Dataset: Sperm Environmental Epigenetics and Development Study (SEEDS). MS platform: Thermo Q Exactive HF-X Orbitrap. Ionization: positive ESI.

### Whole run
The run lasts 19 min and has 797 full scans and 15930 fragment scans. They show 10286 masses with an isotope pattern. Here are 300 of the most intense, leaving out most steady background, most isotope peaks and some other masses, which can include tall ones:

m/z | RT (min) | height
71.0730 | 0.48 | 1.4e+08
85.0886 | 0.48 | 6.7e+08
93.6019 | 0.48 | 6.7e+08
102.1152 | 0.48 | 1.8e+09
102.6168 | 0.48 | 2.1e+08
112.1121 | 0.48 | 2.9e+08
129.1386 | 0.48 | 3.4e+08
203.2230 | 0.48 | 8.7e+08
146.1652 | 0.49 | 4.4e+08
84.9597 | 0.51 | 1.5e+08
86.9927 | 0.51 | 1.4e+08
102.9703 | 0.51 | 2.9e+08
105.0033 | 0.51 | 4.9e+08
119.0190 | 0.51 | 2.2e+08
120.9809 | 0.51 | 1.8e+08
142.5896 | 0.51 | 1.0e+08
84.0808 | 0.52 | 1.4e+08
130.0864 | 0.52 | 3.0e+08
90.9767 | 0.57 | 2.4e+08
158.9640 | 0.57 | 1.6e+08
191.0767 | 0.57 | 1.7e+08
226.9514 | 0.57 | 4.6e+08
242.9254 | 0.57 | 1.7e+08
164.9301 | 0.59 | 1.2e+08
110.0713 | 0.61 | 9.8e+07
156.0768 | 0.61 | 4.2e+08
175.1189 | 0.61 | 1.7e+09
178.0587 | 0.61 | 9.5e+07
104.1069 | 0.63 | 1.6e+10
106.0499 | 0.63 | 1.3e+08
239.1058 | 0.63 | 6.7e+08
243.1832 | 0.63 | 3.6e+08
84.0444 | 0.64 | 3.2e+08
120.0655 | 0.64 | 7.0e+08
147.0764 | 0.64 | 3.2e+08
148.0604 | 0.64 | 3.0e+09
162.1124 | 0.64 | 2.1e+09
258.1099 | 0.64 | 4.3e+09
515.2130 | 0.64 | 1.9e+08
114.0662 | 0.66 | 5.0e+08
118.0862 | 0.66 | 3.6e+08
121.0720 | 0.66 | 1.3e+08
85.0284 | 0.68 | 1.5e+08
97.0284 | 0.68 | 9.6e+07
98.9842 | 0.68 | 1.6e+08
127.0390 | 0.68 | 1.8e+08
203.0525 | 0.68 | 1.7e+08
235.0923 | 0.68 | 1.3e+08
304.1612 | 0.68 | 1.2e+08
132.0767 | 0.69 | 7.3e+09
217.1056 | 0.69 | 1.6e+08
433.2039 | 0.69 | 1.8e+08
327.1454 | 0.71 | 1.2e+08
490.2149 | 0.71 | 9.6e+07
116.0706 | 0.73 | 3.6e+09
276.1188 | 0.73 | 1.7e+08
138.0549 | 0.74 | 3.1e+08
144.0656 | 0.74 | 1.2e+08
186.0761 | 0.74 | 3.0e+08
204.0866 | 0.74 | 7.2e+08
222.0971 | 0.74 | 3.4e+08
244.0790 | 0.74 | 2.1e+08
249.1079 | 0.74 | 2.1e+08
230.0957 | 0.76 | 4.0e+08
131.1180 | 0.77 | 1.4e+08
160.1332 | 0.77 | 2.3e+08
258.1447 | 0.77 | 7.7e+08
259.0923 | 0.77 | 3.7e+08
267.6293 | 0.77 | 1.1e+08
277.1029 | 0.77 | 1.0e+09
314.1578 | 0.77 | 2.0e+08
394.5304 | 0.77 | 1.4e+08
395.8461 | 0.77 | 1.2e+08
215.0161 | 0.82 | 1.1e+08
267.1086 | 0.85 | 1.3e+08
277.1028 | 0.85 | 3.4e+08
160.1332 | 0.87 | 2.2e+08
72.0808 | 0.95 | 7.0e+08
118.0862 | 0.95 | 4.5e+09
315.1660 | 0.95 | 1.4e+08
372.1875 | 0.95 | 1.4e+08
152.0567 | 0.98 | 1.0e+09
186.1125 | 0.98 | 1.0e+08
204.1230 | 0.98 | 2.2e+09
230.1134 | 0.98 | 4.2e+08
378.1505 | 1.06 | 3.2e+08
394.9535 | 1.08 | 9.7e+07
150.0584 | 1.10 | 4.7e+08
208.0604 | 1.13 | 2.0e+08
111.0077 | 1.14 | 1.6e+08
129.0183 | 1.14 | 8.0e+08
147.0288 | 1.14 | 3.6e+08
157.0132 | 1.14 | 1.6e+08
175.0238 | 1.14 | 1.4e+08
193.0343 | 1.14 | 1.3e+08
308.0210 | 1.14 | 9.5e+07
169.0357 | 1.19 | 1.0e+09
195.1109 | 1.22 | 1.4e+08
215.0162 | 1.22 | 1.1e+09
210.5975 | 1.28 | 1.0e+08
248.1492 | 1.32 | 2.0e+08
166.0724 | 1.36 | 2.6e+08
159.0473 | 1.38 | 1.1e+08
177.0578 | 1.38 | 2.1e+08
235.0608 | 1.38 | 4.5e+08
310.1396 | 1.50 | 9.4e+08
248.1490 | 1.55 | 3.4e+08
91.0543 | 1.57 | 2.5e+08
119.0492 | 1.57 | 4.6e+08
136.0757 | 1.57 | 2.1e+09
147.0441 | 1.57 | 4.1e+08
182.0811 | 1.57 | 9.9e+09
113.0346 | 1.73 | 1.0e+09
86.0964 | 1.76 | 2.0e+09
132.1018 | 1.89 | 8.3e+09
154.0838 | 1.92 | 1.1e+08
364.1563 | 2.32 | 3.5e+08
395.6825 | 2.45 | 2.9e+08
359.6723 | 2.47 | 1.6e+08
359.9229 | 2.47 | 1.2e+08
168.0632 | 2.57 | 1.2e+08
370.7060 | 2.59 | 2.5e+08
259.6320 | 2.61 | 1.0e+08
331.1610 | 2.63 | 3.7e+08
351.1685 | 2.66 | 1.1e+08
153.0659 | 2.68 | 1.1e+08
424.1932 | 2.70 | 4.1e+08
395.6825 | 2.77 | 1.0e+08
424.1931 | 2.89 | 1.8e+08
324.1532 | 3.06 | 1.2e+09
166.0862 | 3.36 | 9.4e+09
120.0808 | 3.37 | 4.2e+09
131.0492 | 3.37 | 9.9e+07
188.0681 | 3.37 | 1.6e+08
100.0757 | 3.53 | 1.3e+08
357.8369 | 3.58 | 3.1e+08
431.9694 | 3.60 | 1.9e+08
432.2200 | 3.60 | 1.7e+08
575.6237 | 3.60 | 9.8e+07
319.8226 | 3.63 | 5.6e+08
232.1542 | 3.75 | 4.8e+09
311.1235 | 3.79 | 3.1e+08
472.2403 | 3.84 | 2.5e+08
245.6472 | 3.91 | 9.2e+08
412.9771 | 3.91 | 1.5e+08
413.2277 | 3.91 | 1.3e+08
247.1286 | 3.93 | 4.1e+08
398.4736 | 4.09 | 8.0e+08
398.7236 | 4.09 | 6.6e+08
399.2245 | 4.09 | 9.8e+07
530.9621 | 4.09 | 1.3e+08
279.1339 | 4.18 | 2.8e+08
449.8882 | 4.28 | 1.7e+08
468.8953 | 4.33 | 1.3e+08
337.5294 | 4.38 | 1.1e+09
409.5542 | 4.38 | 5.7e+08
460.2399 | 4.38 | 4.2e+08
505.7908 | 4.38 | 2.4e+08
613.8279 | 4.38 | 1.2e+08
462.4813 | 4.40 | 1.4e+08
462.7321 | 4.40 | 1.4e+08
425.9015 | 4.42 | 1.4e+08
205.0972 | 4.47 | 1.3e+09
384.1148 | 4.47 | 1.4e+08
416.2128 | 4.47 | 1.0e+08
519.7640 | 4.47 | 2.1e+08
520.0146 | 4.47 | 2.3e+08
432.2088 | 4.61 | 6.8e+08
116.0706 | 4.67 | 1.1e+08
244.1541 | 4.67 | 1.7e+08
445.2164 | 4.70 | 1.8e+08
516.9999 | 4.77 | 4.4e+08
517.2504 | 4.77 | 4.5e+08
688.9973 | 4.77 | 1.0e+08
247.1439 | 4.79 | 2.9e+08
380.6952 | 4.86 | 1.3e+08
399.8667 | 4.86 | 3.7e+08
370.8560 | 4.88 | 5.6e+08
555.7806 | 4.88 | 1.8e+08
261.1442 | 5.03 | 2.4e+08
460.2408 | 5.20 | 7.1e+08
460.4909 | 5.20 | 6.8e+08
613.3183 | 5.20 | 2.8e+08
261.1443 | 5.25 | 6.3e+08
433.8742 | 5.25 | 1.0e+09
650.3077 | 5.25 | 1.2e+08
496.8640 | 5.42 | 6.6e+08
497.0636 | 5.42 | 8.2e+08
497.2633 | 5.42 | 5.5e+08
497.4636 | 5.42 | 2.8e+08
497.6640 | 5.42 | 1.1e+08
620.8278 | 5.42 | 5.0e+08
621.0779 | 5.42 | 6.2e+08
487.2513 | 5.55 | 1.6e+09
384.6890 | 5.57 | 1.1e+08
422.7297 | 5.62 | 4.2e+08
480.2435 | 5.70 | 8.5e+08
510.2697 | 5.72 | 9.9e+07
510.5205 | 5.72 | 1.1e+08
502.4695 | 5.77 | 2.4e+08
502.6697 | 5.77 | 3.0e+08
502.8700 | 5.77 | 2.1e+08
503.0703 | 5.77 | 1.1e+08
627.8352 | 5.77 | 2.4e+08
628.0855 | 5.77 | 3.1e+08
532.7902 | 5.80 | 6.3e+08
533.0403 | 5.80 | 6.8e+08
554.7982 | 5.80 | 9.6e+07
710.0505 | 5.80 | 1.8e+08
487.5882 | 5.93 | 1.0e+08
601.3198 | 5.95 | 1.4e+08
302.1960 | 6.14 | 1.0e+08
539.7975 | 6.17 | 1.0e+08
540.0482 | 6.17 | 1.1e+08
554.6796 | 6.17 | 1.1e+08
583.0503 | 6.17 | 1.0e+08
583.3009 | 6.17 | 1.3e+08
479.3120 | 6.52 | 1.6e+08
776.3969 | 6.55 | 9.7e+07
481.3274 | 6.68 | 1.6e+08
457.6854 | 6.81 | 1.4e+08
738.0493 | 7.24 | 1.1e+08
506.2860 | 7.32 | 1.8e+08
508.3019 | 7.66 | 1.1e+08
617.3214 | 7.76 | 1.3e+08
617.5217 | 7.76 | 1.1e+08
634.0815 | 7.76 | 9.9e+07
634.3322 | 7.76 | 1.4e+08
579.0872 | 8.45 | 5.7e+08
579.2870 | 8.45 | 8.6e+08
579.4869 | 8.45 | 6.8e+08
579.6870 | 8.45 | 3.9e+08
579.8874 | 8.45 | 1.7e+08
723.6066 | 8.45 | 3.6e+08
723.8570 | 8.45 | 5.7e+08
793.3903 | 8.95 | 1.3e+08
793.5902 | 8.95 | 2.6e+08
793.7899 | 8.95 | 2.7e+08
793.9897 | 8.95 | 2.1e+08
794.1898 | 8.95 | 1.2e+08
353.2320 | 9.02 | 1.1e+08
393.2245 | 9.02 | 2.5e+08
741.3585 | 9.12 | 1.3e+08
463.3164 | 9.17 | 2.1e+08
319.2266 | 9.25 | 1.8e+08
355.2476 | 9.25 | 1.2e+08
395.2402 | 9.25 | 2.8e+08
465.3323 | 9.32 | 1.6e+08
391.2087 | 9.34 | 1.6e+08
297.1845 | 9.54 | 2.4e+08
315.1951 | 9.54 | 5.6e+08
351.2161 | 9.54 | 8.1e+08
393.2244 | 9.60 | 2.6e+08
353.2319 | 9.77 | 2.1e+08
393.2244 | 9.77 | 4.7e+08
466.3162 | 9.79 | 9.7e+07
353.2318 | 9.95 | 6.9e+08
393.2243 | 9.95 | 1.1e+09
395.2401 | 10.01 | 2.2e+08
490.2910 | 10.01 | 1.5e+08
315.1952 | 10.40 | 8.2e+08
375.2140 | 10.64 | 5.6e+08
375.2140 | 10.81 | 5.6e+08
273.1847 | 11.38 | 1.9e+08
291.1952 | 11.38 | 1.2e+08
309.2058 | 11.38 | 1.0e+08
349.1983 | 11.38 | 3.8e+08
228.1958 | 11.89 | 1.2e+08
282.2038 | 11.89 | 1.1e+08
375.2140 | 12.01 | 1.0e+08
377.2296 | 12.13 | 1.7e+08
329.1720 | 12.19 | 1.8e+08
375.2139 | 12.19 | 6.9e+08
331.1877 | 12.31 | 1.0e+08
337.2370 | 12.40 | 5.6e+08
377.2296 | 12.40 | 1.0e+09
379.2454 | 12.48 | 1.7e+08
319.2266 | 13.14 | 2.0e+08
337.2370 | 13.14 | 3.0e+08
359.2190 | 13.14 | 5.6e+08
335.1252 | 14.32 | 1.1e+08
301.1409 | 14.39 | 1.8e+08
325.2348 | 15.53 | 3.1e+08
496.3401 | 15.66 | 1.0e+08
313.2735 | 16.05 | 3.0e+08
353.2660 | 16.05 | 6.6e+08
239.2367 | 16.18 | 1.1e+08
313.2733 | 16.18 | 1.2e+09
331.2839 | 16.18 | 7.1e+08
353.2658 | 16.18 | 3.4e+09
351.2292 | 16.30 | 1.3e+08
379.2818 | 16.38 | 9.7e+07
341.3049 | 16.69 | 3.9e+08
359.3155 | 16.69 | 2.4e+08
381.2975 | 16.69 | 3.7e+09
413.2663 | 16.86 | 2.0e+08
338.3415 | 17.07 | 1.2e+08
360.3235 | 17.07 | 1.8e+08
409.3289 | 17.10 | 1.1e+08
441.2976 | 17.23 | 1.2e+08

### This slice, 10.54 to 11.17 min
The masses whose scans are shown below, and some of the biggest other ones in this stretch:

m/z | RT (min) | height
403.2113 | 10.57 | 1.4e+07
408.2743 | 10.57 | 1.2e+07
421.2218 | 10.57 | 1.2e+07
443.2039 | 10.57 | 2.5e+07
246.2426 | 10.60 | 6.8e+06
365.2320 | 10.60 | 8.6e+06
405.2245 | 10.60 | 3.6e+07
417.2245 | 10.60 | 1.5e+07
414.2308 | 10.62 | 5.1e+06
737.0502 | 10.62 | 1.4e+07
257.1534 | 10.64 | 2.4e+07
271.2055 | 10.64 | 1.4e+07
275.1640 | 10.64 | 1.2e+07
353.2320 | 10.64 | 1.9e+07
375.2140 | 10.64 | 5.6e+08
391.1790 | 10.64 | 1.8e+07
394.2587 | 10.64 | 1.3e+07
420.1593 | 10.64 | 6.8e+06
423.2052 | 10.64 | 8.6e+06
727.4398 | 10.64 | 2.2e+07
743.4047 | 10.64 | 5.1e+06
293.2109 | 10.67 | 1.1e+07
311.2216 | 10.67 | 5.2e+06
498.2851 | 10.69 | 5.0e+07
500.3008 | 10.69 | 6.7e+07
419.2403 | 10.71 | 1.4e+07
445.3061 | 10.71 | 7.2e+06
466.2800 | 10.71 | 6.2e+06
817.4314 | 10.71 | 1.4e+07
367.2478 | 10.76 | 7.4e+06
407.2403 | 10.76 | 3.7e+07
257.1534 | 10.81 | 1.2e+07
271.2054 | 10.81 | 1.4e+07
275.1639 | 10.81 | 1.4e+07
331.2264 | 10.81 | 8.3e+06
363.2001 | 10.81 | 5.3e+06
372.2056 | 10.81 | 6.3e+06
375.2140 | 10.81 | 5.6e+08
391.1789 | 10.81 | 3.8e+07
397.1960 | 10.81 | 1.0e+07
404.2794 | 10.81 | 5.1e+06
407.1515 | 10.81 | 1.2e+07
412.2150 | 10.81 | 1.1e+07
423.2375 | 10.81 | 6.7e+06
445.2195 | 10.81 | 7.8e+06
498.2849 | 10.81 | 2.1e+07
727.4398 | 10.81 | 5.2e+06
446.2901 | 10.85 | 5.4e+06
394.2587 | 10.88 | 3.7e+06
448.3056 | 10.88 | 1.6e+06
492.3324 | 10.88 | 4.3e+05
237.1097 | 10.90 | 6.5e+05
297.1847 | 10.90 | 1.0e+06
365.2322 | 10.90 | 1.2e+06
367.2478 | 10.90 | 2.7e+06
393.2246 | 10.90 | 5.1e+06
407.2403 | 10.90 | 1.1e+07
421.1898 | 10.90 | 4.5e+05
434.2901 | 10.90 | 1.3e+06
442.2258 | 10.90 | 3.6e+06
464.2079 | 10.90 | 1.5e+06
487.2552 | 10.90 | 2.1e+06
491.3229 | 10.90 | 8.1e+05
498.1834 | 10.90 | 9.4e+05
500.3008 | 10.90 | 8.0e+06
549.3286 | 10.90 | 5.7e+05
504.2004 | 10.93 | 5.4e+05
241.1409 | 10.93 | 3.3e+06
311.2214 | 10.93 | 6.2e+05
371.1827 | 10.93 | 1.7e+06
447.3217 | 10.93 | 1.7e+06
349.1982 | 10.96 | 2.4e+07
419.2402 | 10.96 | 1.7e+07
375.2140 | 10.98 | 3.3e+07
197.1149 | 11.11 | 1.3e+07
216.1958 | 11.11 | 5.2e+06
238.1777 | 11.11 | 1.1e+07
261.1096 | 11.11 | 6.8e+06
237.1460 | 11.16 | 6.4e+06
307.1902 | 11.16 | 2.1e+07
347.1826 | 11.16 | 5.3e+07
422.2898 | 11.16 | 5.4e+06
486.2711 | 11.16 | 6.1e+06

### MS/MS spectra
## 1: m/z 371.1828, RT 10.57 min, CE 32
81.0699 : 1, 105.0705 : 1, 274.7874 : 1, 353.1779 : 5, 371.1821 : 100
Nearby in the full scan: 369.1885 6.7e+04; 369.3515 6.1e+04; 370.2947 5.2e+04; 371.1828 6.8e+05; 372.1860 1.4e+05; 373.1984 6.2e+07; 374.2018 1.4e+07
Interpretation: Peaks explained: 105.0705 C8H9+, 81.0699 C6H9+. Ion formula probably C20H28NaO5+.

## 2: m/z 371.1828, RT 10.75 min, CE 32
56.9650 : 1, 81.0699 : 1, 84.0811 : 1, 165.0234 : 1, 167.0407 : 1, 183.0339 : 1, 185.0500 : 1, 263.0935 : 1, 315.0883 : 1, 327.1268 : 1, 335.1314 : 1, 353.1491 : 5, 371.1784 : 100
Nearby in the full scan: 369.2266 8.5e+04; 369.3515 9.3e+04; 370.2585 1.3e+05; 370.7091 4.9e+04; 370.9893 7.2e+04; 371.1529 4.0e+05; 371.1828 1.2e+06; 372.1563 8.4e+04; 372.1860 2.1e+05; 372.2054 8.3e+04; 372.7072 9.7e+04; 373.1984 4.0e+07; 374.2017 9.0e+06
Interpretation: Low-mass fragments fit 84.0811 C5H10N+, 81.0699 C6H9+. No confident formula. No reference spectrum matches.

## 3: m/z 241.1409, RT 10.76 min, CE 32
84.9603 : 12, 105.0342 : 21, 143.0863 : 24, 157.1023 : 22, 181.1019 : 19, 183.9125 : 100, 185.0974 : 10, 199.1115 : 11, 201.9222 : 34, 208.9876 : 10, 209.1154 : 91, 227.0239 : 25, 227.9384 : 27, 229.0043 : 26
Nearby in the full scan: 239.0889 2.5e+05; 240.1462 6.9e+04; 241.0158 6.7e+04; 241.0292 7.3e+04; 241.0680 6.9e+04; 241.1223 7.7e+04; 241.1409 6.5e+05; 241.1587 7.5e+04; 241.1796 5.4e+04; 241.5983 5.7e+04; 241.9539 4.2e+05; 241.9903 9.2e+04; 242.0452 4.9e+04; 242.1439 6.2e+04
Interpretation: Mass differences fit CH4O to 209.1154. Ion formula probably C11H22NaO4+. A better scan would help confirm this.

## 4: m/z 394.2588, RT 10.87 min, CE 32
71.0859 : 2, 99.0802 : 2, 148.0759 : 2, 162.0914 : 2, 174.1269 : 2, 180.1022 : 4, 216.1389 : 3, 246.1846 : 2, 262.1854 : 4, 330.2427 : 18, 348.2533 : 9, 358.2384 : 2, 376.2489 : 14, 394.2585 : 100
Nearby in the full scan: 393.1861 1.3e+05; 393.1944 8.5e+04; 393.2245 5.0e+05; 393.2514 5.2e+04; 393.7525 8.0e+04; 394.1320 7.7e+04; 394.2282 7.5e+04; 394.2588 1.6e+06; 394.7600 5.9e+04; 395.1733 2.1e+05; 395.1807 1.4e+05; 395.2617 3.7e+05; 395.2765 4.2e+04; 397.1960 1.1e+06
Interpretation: Composition C22H36NO5+; not identified further. (p = 1.00) Class: Carboxylic acids and derivatives.

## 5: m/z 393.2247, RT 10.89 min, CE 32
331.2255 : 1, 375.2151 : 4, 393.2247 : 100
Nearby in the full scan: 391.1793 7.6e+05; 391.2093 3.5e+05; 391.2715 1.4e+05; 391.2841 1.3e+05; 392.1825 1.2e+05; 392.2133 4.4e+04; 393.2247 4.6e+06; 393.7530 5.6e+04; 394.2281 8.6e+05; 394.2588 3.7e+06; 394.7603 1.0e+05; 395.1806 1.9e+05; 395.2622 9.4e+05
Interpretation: Mass differences fit H2O to 375.2151. Composition C20H34NaO6+; not identified further. A better scan would help confirm this. (p = 0.91).
Structure candidates for C20H34O6 [M+Na]+, most likely first: 28% 6-keto-PGF1a, CCCCCC(O)C=CC1C(O)CC(O)C1CC(=O)CCCCC(=O)O; 4% grayanotoxin III, CC1(O)CC23CC(O)C4(O)C(CC(O)C4(C)C)C(C)(O)C2CCC1C3O; 4% Kalmanol, CC1(O)CC2(O)CC(O)C3(O)C(CC(O)C3(C)C)C(C)(O)C3CCC1C32; 64% not listed

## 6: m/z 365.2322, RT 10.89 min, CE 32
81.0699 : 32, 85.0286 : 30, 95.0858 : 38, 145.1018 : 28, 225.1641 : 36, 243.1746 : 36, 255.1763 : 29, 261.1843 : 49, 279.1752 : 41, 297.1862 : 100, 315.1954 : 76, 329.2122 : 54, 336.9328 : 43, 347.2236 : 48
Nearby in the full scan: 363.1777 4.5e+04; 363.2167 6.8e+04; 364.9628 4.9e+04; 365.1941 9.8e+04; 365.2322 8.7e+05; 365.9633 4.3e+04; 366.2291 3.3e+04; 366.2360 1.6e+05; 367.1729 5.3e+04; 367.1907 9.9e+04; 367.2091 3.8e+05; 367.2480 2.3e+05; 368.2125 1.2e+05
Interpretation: Assigned ions: 329.2122 C21H29O3+, 315.1954 C20H27O3+, 297.1862 C20H25O2+. Composition C21H33O5+; not identified further. (p = 0.96)

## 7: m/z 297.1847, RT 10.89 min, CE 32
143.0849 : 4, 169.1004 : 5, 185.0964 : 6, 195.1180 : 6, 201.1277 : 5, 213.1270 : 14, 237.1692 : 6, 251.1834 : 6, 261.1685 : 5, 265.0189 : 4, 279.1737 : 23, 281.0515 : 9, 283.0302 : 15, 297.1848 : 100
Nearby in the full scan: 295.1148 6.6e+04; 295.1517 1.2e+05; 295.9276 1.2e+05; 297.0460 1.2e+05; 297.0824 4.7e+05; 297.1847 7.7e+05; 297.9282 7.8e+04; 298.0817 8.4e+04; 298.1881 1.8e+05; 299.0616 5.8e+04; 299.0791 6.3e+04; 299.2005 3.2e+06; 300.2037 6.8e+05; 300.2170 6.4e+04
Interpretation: Composition C20H25O2+; not identified further. (p = 1.00)

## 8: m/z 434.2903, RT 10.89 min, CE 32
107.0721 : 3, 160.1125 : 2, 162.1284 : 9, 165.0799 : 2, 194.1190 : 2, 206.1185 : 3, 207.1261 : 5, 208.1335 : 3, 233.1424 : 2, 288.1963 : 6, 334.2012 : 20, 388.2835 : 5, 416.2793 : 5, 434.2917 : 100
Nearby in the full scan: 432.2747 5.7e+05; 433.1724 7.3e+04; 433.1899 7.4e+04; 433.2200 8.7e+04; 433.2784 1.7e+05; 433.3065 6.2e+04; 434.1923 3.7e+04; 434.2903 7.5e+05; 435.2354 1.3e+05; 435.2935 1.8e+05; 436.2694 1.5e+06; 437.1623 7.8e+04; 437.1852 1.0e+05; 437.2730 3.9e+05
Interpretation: Composition C25H40NO5+; not identified further. (p = 0.98)

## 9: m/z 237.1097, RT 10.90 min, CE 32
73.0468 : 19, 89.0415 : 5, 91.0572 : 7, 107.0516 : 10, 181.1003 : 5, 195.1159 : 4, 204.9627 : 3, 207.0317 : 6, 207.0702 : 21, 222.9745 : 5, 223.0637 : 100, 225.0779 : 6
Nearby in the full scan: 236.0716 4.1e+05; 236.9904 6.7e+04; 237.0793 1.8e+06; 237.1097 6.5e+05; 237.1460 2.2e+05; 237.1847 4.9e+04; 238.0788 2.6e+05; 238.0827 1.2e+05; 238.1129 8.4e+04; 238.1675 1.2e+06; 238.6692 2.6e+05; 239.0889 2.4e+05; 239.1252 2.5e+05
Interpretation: Likely siloxane background ion. (p = 0.95) The spectrum may be mixed.

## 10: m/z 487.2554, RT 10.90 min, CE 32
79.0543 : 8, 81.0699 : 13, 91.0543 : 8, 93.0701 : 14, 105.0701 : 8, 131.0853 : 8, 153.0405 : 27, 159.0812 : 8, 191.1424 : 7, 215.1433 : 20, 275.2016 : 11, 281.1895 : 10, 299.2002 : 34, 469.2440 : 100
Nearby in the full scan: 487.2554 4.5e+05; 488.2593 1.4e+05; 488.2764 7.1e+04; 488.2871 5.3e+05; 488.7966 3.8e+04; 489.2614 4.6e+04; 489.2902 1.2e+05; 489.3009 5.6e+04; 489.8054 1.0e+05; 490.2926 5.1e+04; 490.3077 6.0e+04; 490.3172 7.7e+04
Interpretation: Mass differences fit H2O to 469.2440. Ion formula probably C25H35N4O6+. (p = 0.77)

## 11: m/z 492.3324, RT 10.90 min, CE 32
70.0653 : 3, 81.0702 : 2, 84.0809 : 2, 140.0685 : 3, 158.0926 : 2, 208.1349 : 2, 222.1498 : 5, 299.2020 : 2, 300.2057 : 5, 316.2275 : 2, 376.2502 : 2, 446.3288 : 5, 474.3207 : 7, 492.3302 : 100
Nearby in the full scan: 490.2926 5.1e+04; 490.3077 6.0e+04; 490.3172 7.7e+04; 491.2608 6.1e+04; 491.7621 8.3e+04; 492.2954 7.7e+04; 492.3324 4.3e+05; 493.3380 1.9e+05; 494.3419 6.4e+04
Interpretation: Ion formula probably C28H46NO6+.

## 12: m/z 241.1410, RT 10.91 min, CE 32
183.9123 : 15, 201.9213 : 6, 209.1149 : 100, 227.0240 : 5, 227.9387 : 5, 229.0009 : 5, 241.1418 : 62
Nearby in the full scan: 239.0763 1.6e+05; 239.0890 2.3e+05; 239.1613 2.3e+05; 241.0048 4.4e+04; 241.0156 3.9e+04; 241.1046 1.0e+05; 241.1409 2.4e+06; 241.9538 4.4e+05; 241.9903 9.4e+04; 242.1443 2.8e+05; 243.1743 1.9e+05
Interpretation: Mass differences fit CH4O to 209.1149. Ion formula probably C11H22NaO4+. A better scan would help confirm this. (p = 0.79)

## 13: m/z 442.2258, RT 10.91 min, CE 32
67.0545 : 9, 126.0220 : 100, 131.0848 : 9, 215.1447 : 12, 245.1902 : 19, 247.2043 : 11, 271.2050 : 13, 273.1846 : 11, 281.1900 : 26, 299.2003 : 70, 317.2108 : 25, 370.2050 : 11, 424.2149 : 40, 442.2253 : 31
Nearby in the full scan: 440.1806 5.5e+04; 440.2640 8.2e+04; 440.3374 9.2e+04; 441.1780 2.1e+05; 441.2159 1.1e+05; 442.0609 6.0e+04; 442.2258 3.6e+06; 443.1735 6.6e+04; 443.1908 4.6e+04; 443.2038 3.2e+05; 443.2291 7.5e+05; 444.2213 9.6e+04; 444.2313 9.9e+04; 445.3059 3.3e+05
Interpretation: Fragments: 424.2149 C22H34NO5S+, 299.2003 C20H27O2+, 126.0220 C2H8NO3S+. Composition C22H36NO6S+; not identified further. (p = 0.97)

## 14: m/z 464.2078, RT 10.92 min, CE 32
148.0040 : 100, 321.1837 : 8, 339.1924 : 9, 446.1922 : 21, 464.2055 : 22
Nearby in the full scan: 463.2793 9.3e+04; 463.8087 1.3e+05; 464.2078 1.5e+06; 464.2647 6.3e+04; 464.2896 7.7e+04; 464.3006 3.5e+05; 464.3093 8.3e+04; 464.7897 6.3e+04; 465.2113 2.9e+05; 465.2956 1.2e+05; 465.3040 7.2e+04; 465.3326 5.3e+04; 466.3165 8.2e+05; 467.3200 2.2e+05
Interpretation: Likely formula C22H35NO6S ([M+Na]+, ion C22H35NNaO6S+). (p = 0.97)

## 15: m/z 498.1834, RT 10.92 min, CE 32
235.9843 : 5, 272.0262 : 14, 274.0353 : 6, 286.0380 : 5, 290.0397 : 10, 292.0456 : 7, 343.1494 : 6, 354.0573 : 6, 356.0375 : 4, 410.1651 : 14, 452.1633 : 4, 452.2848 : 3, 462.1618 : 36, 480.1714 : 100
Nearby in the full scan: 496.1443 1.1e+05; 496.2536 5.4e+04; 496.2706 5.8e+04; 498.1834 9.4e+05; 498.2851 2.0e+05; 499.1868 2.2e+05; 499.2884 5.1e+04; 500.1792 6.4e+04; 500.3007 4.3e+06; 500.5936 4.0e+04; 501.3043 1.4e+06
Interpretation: Best formula C22H24FN9O2S as [M+H]+; not identified further.

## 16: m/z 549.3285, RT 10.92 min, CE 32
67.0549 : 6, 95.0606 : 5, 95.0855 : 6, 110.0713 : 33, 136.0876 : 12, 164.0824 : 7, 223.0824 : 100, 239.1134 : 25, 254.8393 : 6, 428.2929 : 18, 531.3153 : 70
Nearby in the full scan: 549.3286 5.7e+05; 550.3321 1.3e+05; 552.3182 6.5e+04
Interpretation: Low-mass fragments fit 110.0713 C5H8N3+, 95.0855 C7H11+. No confident formula. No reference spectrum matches.

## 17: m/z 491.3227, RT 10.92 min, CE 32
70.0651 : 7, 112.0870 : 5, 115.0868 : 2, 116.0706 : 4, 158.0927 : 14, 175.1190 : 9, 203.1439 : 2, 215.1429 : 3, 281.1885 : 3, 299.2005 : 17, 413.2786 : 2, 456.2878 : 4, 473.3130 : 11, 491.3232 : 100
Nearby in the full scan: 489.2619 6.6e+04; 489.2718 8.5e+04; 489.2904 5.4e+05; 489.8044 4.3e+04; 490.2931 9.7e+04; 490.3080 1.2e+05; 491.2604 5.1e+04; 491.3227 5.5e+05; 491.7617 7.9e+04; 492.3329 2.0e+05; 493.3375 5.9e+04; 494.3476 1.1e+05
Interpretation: Ion formula probably C26H43N4O5+. (p = 0.83)

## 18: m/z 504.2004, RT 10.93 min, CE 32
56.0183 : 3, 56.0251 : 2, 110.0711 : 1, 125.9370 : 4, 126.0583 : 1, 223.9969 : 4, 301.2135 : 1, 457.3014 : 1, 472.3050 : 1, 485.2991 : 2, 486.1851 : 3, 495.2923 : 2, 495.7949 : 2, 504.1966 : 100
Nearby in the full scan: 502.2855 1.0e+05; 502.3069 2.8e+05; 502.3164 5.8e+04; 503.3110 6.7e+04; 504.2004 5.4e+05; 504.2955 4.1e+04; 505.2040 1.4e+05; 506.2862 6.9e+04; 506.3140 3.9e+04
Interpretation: Low-mass fragments fit 110.0711 C5H8N3+. No confident formula. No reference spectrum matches.

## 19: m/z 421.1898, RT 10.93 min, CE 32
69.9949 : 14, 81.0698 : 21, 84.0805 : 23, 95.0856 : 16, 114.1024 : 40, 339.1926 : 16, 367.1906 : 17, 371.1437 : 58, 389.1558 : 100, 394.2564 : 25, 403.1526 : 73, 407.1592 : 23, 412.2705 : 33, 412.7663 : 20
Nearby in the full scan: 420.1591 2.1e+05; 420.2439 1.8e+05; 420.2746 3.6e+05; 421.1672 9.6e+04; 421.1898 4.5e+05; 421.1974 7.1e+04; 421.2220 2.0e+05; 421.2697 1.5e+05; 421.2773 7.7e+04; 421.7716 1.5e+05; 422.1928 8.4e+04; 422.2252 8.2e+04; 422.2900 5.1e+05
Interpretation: Low-mass fragments fit 114.1024 C5H12N3+, 95.0856 C7H11+, 84.0805 C5H10N+, 81.0698 C6H9+. No confident formula. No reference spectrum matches. The spectrum may be mixed.

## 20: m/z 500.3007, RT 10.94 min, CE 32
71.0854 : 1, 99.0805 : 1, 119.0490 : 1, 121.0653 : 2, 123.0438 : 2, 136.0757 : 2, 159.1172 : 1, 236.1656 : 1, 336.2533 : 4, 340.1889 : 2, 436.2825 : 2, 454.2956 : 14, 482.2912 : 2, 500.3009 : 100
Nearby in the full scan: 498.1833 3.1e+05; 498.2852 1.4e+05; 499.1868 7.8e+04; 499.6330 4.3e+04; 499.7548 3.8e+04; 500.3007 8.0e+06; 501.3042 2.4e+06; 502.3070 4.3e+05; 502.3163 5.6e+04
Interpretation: Composition C29H42NO6+; not identified further. (p = 0.99) Class: Carboxylic acids and derivatives.

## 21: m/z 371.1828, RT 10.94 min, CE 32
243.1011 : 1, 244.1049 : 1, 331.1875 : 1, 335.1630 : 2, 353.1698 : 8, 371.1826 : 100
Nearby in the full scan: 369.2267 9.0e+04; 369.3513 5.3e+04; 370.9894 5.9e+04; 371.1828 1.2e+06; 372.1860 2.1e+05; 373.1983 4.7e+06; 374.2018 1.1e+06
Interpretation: Mass differences fit 2 H2O to 335.1630. Composition C20H28NaO5+; not identified further.

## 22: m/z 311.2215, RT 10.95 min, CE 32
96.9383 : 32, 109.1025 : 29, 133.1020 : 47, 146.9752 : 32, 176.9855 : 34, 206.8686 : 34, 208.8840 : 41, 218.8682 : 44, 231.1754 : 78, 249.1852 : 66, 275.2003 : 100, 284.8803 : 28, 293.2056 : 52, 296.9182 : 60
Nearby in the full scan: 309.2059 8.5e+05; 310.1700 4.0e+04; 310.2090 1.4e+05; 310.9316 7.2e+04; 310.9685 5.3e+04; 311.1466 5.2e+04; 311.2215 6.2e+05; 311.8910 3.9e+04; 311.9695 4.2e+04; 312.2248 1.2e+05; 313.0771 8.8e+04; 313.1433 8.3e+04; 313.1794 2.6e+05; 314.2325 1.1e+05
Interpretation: Mass differences fit 2 H2O to 275.2003. Assigned product ions: 275.2003 C18H27O2+, 249.1852 C16H25O2+, 231.1754 C16H23O+, 133.1020 C10H13+. Ion formula probably C18H31O4+.

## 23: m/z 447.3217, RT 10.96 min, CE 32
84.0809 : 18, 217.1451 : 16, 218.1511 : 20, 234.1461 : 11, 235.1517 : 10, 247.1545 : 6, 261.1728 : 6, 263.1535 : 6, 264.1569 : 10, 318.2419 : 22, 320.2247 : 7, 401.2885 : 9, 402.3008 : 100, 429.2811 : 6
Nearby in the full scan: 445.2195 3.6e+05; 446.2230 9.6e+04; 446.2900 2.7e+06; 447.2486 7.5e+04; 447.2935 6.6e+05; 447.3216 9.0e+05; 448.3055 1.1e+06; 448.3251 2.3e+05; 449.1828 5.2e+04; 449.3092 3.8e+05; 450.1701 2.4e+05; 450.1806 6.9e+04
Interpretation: Composition C26H43N2O4+; not identified further. Another ion of the same compound would help confirm this. (p = 0.90)

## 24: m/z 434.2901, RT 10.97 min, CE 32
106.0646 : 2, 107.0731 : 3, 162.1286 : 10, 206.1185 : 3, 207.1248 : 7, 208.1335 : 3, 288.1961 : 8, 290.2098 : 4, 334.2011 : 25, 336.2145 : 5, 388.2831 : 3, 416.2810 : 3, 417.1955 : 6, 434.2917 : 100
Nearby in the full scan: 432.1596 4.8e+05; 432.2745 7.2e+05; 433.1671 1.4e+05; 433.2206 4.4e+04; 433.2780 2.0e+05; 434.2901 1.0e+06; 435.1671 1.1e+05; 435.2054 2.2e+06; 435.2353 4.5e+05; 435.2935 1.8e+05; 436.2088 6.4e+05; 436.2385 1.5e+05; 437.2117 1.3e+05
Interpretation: Composition C25H40NO5+; not identified further. (p = 0.98)

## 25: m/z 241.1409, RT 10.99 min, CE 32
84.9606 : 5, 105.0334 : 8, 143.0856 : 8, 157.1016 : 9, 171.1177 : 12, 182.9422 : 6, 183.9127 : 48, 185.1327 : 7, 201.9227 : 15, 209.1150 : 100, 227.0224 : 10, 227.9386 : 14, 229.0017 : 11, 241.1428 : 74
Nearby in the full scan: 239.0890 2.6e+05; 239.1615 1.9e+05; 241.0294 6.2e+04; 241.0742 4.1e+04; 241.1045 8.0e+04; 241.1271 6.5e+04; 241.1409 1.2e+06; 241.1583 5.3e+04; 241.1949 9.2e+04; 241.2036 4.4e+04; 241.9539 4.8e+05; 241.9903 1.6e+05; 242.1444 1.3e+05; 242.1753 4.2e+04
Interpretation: Mass differences fit CH4O to 209.1150. No confident formula. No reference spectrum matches.

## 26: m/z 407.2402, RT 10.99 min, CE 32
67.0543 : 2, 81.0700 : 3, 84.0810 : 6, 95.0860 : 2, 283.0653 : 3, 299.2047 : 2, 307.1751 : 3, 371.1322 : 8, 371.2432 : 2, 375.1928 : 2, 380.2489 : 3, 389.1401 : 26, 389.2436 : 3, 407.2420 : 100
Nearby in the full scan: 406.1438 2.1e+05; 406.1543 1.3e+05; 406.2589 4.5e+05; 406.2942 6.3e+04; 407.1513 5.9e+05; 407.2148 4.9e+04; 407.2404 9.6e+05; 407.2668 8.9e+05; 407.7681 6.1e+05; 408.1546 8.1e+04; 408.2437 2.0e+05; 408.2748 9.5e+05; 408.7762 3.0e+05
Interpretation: Low-mass fragments fit 95.0860 C7H11+, 84.0810 C5H10N+, 81.0700 C6H9+, 67.0543 C5H7+. No confident formula. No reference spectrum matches. The spectrum may be mixed.

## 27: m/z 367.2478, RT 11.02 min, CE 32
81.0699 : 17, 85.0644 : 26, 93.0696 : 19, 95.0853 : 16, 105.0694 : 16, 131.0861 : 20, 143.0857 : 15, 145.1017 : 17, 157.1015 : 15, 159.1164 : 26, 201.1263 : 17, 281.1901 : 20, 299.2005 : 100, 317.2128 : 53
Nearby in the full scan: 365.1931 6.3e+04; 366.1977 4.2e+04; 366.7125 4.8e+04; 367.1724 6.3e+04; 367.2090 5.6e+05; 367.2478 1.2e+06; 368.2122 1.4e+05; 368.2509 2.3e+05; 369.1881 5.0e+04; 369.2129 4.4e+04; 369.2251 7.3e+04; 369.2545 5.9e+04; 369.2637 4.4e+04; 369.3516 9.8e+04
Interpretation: Assigned product ions: 299.2005 C20H27O2+, 159.1164 C12H15+, 131.0861 C10H11+, 85.0644 C5H9O+. Composition C21H35O5+; not identified further. (p = 1.00)

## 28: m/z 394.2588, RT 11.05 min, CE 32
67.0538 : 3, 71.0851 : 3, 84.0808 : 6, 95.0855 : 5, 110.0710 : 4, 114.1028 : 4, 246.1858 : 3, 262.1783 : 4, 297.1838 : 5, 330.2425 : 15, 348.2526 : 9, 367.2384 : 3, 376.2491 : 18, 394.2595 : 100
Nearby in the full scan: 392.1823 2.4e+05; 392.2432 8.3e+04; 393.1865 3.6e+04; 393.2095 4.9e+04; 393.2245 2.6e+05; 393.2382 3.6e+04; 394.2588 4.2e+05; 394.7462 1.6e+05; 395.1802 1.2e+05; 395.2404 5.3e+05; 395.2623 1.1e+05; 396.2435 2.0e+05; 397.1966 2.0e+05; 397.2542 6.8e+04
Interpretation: Mass differences fit H2O to 376.2491, CH2O2 to 348.2526, CH2O2 + H2O to 330.2425. Assigned product ions: 376.2491 C22H34NO4+, 330.2425 C21H32NO2+. Ion formula probably C22H36NO5+. (p = 0.85)

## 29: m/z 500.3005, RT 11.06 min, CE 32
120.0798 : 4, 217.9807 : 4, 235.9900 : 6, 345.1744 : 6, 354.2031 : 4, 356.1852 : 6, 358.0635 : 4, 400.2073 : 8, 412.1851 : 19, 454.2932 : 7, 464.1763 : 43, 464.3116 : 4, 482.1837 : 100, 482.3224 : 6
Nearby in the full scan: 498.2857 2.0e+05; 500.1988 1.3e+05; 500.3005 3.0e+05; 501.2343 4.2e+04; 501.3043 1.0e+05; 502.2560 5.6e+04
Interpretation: Composition C29H42NO6+; not identified further. A better scan would help confirm this.

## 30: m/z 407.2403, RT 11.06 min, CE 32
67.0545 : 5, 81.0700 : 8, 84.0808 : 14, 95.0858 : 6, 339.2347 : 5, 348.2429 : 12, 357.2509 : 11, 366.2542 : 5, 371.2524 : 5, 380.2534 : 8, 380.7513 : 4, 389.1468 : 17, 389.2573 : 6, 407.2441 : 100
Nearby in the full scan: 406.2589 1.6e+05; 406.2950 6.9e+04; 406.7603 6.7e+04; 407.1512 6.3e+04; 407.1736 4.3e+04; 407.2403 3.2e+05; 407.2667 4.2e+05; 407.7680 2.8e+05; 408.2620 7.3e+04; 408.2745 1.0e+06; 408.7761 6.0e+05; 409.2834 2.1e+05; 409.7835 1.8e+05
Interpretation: Low-mass fragments fit 95.0858 C7H11+, 84.0808 C5H10N+, 81.0700 C6H9+, 67.0545 C5H7+. No confident formula. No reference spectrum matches. The spectrum may be mixed.

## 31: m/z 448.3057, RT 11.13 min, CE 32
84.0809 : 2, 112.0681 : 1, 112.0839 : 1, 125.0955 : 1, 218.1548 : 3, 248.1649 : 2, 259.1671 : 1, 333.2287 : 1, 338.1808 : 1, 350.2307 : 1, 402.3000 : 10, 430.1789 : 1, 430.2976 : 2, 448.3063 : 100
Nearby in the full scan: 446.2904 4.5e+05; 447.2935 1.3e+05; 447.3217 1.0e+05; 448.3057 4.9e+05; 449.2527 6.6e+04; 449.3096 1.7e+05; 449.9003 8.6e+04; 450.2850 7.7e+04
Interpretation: Composition C26H42NO5+; not identified further. (p = 0.99)

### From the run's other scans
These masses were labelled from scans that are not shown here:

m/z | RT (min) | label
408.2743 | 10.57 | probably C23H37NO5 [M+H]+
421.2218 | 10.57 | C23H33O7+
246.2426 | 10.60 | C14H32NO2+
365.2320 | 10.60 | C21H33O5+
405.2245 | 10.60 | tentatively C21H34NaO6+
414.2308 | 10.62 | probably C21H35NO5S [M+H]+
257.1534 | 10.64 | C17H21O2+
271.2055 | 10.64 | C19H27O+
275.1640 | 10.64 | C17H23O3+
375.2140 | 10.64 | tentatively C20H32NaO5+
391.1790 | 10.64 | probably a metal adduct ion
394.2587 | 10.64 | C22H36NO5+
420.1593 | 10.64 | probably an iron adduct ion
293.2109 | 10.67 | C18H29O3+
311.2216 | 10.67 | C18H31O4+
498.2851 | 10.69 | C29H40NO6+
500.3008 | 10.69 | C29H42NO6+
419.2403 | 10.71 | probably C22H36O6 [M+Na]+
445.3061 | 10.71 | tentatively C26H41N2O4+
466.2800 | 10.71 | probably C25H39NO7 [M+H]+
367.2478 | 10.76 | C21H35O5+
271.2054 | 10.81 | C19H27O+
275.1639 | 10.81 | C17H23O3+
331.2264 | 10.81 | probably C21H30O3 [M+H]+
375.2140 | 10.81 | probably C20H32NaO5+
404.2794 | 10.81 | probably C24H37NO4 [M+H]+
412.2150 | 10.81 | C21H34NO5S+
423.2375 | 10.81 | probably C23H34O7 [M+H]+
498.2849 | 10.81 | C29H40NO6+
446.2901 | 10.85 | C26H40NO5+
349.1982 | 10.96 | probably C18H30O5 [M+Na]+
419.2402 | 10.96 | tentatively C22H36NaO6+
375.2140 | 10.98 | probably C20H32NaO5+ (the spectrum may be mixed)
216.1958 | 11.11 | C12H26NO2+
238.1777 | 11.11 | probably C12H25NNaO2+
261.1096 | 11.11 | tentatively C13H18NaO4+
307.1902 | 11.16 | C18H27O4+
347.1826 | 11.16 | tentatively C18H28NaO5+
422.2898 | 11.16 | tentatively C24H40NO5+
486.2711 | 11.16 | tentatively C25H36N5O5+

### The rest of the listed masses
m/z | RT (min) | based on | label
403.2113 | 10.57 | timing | probably [M+H-H2O]+ of the molecule that gives 421.2218 (C23H32O7)
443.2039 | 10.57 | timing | probably [M+Na]+ of the molecule that gives 421.2218 (C23H32O7)
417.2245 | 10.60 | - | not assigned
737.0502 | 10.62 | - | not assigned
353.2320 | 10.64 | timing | probably [M+H]+ of the molecule that gives 375.2140 (tentatively C20H32O5)
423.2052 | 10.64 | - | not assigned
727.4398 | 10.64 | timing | probably [2M+Na]+ of the molecule that gives 375.2140 (tentatively C20H32O5)
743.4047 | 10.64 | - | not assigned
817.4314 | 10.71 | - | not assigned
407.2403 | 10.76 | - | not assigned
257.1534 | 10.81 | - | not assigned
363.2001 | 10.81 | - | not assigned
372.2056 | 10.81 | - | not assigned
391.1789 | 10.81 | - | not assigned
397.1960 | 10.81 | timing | probably [M+2Na-H]+ of the molecule that gives 375.2140 (C20H32O5)
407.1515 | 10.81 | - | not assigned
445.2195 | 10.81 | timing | probably [M+Na]+ of the molecule that gives 423.2375 (C23H34O7)
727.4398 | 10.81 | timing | probably [2M+Na]+ of the molecule that gives 375.2140 (C20H32O5)
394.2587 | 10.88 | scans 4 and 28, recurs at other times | C22H36NO5+ (perhaps background, or a peak's tail)
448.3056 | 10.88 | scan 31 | C26H42NO5+
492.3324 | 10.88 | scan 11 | tentatively C28H46NO6+
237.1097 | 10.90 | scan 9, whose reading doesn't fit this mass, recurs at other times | not assigned (perhaps background, or a peak's tail)
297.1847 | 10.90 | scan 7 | C20H25O2+
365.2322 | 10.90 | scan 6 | C21H33O5+
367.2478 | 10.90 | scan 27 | C21H35O5+
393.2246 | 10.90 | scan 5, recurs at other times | probably C20H34NaO6+ (perhaps background, or a peak's tail)
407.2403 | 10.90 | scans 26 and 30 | not assigned
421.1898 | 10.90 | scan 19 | not assigned
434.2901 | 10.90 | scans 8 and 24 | C25H40NO5+
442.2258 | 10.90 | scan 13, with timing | probably [M+H]+ of the molecule that gives 464.2079 (C22H35NO6S)
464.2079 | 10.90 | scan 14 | probably C22H35NO6S [M+Na]+
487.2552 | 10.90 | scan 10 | tentatively C25H35N4O6+
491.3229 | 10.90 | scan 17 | tentatively C26H43N4O5+
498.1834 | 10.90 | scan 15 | probably C22H24FN9O2S [M+H]+
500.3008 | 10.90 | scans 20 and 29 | C29H42NO6+
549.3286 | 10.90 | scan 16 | not assigned
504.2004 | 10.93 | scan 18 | not assigned
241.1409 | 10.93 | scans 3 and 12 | tentatively C11H22NaO4+
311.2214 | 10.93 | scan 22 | tentatively C18H31O4+
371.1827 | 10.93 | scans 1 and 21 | tentatively C20H28NaO5+
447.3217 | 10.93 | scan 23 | probably C26H43N2O4+
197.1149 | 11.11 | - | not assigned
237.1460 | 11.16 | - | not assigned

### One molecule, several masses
- At 10.57 min, 3 masses probably come from one molecule, C23H32O7: 421.2218 [M+H]+, 443.2039 [M+Na]+ and 403.2113 [M+H-H2O]+.
- At 10.64 min, 3 masses probably come from one molecule, C20H32O5: 375.2140 [M+Na]+, 353.2320 [M+H]+ and 727.4398 [2M+Na]+.
- At 10.81 min, 2 masses probably come from one molecule, C23H34O7: 423.2375 [M+H]+ and 445.2195 [M+Na]+.
- At 10.81 min, 3 masses probably come from one molecule, C20H32O5: 375.2140 [M+Na]+, 397.1960 [M+2Na-H]+ and 727.4398 [2M+Na]+.
- At 10.90 min, 2 masses probably come from one molecule, C22H35NO6S: 464.2079 [M+Na]+ and 442.2258 [M+H]+.